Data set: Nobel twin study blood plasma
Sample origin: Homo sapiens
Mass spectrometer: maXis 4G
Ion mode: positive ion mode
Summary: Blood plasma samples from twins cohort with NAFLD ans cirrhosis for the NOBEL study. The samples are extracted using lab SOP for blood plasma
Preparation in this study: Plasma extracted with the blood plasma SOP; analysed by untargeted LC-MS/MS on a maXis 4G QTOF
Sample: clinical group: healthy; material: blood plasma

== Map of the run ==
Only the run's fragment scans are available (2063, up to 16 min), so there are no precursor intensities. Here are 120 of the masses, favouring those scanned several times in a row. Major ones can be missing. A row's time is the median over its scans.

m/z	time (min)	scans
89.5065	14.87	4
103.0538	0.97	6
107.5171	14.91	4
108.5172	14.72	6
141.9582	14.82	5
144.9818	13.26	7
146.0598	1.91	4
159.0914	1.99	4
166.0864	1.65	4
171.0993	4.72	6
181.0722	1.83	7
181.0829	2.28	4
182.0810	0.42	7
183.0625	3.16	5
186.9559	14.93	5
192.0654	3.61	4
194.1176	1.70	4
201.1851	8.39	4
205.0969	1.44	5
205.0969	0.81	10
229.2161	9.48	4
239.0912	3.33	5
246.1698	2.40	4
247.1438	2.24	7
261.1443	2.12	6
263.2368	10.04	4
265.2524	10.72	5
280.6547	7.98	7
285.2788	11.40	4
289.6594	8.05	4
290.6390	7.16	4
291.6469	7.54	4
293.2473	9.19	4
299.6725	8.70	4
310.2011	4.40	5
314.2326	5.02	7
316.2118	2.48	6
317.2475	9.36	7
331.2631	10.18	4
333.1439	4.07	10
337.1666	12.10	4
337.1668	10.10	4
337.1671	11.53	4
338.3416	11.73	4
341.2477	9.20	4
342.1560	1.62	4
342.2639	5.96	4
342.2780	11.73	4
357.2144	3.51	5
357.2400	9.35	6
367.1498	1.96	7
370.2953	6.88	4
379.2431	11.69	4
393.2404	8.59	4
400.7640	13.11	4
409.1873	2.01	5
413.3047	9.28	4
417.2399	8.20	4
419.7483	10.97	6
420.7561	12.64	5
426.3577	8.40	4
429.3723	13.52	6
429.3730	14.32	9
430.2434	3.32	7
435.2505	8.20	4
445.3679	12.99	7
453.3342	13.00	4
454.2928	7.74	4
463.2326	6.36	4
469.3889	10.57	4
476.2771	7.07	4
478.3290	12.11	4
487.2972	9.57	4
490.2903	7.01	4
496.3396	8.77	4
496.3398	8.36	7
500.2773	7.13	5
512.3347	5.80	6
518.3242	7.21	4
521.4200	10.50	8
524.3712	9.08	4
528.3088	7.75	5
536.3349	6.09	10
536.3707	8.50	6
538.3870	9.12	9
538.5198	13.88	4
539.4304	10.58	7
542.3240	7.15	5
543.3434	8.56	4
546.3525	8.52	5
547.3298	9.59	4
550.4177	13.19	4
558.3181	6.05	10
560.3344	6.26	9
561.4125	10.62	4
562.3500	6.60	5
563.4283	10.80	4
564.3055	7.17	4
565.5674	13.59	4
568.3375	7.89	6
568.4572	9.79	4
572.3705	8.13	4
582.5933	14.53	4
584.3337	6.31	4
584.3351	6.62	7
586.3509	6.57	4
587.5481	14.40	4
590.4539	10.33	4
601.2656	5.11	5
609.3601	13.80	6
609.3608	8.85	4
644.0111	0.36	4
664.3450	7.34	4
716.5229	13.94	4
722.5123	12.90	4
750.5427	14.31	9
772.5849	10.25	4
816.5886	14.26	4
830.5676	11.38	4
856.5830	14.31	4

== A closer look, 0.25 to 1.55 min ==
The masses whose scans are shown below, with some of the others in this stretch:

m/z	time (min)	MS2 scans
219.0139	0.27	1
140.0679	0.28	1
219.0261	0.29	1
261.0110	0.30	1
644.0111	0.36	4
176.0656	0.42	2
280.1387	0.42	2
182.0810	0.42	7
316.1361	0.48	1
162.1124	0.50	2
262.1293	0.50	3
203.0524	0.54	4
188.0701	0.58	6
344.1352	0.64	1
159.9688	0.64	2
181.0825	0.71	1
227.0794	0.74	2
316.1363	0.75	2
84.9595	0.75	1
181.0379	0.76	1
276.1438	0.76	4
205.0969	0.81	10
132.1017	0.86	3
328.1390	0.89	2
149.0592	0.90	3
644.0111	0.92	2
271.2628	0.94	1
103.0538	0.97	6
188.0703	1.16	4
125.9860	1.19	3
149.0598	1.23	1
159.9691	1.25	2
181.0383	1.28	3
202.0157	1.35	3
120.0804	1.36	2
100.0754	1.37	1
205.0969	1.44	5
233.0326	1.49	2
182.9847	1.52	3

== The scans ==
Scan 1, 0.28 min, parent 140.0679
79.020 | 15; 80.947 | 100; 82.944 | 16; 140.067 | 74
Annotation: Tentative composition C5H11NNaO2+. Another ion of the same compound would help confirm this. Much of the strong signal is not assigned to this ion.

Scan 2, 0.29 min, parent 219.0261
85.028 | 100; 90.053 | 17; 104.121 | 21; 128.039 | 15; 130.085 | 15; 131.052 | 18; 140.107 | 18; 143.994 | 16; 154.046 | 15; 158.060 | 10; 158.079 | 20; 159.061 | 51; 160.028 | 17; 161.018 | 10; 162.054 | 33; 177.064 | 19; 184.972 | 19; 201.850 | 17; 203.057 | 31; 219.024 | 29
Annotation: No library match. Formula: undetermined. Losses from the precursor: C2H5NO2 to 143.994.

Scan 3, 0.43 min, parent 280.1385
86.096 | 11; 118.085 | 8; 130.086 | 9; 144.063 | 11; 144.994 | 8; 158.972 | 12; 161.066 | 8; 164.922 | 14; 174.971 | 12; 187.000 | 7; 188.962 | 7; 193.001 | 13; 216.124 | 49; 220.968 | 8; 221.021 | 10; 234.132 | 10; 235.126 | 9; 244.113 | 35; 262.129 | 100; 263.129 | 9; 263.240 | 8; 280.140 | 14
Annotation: Likely formula C11H21NO7 ([M+H]+, ion C11H22NO7+).

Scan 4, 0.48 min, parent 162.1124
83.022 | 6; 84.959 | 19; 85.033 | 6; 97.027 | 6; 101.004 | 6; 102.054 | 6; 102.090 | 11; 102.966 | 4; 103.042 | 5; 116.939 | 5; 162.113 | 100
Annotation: Tentative composition C7H16NO3+.

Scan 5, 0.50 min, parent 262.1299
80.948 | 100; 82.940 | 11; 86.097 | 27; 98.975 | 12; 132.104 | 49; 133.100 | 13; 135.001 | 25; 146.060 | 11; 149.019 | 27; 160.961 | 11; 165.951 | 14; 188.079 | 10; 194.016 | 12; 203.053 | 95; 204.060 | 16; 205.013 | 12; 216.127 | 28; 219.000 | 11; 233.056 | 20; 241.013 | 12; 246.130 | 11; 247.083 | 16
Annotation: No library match. Formula: undetermined. By mass alone: 133.100 C10H13+, 86.097 C5H12N+. Commonly read as 86.097 (leucine or isoleucine immonium), though other structures fit.

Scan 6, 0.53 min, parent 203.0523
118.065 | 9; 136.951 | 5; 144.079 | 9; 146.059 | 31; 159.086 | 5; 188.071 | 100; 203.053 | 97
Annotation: Likely calcium adduct ion: CaC6H15N2OS+.

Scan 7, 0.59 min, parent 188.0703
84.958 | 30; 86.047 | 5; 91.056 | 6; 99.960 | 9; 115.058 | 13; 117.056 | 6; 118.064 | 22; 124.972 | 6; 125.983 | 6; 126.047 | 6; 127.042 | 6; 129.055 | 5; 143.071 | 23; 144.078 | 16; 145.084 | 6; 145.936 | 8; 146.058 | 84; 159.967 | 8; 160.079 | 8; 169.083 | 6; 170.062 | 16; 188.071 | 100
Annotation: The ion is C11H10NO2+.

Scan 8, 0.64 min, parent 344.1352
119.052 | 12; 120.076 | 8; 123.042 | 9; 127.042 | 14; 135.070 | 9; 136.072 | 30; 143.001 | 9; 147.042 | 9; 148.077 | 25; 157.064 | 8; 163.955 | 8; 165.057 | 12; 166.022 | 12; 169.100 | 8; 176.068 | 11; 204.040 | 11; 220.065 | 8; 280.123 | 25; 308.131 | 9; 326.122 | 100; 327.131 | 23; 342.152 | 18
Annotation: Tentative composition C15H22NO8+. This scan alone may not settle the call.
Peak assignments: 157.064: C11H9O+; 165.057: C12H7N+•; 169.100: C13H13+; 326.122: C15H20NO7+ (loss of H2O); 327.131: C15H21NO7+•

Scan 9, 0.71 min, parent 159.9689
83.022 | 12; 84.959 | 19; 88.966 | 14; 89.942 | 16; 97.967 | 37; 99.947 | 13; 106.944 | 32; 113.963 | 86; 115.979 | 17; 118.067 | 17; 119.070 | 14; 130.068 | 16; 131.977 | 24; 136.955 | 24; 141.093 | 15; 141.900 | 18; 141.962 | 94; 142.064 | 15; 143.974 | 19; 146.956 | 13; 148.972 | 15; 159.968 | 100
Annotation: Likely inorganic or metal-containing ion.

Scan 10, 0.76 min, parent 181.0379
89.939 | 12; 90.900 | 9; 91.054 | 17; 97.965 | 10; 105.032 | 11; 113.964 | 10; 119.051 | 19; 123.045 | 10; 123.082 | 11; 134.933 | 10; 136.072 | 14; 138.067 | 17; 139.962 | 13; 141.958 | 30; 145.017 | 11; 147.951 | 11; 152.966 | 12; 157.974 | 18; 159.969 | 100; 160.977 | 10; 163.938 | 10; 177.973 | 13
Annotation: Likely inorganic or metal-containing ion.

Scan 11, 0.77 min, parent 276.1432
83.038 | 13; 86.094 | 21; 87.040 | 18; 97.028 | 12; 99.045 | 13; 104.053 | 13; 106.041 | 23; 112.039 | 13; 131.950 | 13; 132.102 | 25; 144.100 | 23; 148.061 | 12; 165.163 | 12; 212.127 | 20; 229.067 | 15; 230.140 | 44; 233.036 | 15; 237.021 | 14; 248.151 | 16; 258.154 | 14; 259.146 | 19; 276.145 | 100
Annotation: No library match. Formula: undetermined. Losses from the precursor: CH2O2 + H2O to 212.127, C5H8O4 to 144.100. By mass alone: 148.061 C6H6N5+, 132.102 C6H14NO2+, 112.039 C5H6NO2+, 97.028 C5H5O2+.

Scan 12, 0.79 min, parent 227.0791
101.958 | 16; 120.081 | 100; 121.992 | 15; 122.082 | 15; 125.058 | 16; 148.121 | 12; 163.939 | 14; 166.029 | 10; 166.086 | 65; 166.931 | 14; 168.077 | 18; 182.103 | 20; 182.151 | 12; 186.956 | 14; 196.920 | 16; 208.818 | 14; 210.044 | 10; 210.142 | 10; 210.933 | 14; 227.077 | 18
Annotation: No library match. Formula: undetermined. By mass alone: 166.086 C9H12NO2+, 120.081 C8H10N+. Commonly read as 120.081 (phenylalanine immonium), though other structures fit.

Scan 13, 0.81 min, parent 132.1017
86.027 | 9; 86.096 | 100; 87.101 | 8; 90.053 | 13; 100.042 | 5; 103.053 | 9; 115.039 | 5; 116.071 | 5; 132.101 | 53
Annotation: Tentatively Leucine, CC(C)CC(N)C(=O)O or a related isomer (C6H13NO2, [M+H]+). Class: Carboxylic acids and derivatives. This scan alone may not settle the call.
Peak assignments: 86.096: C5H12N+ (loss of CH2O2); 116.071: C5H10NO2+ (loss of CH4); 132.101: precursor

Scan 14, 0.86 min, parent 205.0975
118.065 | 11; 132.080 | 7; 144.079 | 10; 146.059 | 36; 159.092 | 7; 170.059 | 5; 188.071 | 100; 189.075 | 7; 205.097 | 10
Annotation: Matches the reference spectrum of Tryptophan. Formula C11H12N2O2, ion [M+H]+, structure NC(Cc1c[nH]c2ccccc12)C(=O)O. The isomer O=C(O)CNCc1c[nH]c2ccccc12 fits about as well. Belongs to Organoheterocyclic compounds / Indoles and derivatives.
Peak assignments: 118.065: C8H8N+ (loss of C3H5NO2); 132.080: C9H10N+ (loss of C2H3NO2); 146.059: C9H8NO+ (loss of C2H5NO); 159.092: C10H11N2+ (loss of CH2O2); 170.059: C11H8NO+ (loss of H2O + NH3); 188.071: C11H10NO2+ (loss of NH3); 205.097: precursor

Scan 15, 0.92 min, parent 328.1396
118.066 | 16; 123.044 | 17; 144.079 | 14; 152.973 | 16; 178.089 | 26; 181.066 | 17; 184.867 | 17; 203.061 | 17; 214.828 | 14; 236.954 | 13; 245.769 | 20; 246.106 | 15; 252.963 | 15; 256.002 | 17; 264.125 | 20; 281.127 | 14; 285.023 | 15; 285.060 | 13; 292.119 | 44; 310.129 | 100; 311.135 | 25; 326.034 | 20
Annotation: The ion is C15H22NO7+. This scan alone may not settle the call.

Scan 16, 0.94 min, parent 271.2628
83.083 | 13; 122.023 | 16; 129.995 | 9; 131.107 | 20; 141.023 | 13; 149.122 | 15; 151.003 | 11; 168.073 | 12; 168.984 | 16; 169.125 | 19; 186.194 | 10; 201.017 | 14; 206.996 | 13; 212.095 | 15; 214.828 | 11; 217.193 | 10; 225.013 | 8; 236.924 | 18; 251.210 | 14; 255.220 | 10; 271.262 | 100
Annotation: Tentative composition C17H35O2+. Much of the strong signal is not assigned to this ion.

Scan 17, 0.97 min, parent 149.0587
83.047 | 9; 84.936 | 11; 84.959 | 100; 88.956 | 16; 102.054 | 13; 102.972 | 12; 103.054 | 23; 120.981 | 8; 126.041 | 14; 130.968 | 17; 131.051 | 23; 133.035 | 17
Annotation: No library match. Formula: undetermined. Losses from the precursor: CH2O2 to 103.054. By mass alone: 103.054 C8H7+.

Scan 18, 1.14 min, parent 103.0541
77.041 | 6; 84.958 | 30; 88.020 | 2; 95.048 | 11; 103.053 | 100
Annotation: The ion is C8H7+. May be an in-source fragment.

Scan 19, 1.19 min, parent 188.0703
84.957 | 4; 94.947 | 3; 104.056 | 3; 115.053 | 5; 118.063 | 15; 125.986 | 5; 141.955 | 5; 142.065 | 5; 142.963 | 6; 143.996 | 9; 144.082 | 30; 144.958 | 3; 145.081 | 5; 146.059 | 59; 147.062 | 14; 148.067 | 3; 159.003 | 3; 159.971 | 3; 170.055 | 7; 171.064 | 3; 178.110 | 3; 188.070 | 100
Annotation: The ion is C11H10NO2+.

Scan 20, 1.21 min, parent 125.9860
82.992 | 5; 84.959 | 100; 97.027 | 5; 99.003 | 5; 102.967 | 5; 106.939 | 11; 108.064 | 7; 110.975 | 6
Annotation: Likely calcium adduct ion: CaC3H4NO2+.

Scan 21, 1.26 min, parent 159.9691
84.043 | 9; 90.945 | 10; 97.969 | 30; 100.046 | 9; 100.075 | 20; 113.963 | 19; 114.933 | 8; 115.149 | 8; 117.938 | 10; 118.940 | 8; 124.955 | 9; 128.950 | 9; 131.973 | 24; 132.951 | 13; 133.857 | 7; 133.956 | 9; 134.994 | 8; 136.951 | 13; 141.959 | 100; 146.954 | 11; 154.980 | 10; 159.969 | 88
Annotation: Likely inorganic or metal-containing ion.

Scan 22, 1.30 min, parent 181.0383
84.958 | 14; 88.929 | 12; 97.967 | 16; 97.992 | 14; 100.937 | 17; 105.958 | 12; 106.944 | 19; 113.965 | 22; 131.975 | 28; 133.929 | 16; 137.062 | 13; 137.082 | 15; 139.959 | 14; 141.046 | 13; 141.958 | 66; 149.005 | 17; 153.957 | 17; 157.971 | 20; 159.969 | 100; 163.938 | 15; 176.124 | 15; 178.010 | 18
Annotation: Likely inorganic or metal-containing ion.

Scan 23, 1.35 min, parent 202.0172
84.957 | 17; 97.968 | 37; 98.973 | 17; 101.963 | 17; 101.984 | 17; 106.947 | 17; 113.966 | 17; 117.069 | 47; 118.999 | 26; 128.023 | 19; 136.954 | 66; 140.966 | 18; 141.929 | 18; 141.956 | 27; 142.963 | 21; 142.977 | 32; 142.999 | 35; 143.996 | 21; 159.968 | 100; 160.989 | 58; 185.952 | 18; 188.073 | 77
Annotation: Tentative composition C7H8NO4S+. This scan alone may not settle the call. Much of the strong signal is not assigned to this ion.

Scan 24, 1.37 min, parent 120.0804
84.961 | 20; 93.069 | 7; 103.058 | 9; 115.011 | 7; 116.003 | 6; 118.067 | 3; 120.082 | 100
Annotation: Tentative composition C8H10N+.

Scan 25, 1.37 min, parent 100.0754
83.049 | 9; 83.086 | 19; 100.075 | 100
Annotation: Tentative composition C5H10NO+. This scan alone may not settle the call.

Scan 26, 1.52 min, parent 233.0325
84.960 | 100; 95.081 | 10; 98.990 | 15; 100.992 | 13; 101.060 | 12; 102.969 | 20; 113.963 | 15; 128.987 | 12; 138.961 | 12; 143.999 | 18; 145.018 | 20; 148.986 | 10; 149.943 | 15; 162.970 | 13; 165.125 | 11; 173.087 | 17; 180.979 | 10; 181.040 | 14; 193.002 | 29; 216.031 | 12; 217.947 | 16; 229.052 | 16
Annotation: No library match. Formula: undetermined.

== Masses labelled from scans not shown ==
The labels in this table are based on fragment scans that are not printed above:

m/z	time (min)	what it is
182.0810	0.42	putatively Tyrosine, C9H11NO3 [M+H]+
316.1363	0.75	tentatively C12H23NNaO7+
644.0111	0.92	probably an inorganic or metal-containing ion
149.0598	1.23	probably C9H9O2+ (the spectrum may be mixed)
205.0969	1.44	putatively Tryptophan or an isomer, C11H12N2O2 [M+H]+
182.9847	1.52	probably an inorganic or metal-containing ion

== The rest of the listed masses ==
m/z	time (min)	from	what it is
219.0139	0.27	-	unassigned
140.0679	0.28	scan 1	tentatively C5H11NNaO2+ (the spectrum may be mixed)
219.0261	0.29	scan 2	unassigned
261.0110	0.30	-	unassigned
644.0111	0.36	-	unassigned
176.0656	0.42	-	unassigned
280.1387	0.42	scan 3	probably C11H21NO7 [M+H]+
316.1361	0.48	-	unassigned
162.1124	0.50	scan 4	tentatively C7H16NO3+
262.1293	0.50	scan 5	unassigned
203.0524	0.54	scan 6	probably a calcium adduct ion
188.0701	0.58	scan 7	probably C11H10NO2+
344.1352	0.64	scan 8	tentatively C15H22NO8+
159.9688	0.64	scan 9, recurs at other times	probably an inorganic or metal-containing ion (perhaps background, or a peak's tail)
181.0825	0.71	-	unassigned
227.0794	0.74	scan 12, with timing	probably [M+Na]+ of the molecule that gives 205.0969 (putatively Tryptophan or an isomer)
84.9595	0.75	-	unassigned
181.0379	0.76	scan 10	probably an inorganic or metal-containing ion
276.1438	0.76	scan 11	unassigned
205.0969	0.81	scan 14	putatively Tryptophan or an isomer, C11H12N2O2 [M+H]+
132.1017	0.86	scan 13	tentatively Leucine or an isomer, C6H13NO2 [M+H]+
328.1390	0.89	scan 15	probably C15H22NO7+
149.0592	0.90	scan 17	unassigned
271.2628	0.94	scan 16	tentatively C17H35O2+ (the spectrum may be mixed)
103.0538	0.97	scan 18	probably C8H7+
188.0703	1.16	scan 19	probably C11H10NO2+
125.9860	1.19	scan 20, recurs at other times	probably a calcium adduct ion (perhaps background, or a peak's tail)
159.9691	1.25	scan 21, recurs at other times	probably an inorganic or metal-containing ion (perhaps background, or a peak's tail)
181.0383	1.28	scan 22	probably an inorganic or metal-containing ion
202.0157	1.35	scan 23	tentatively C7H8NO4S+ (the spectrum may be mixed)
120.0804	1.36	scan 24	tentatively C8H10N+
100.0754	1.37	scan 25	tentatively C5H10NO+
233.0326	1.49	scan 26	unassigned

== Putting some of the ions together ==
- At 0.81 min, 2 masses probably come from one molecule, putatively Tryptophan or an isomer (C11H12N2O2): 205.0969 [M+H]+ and 227.0794 [M+Na]+.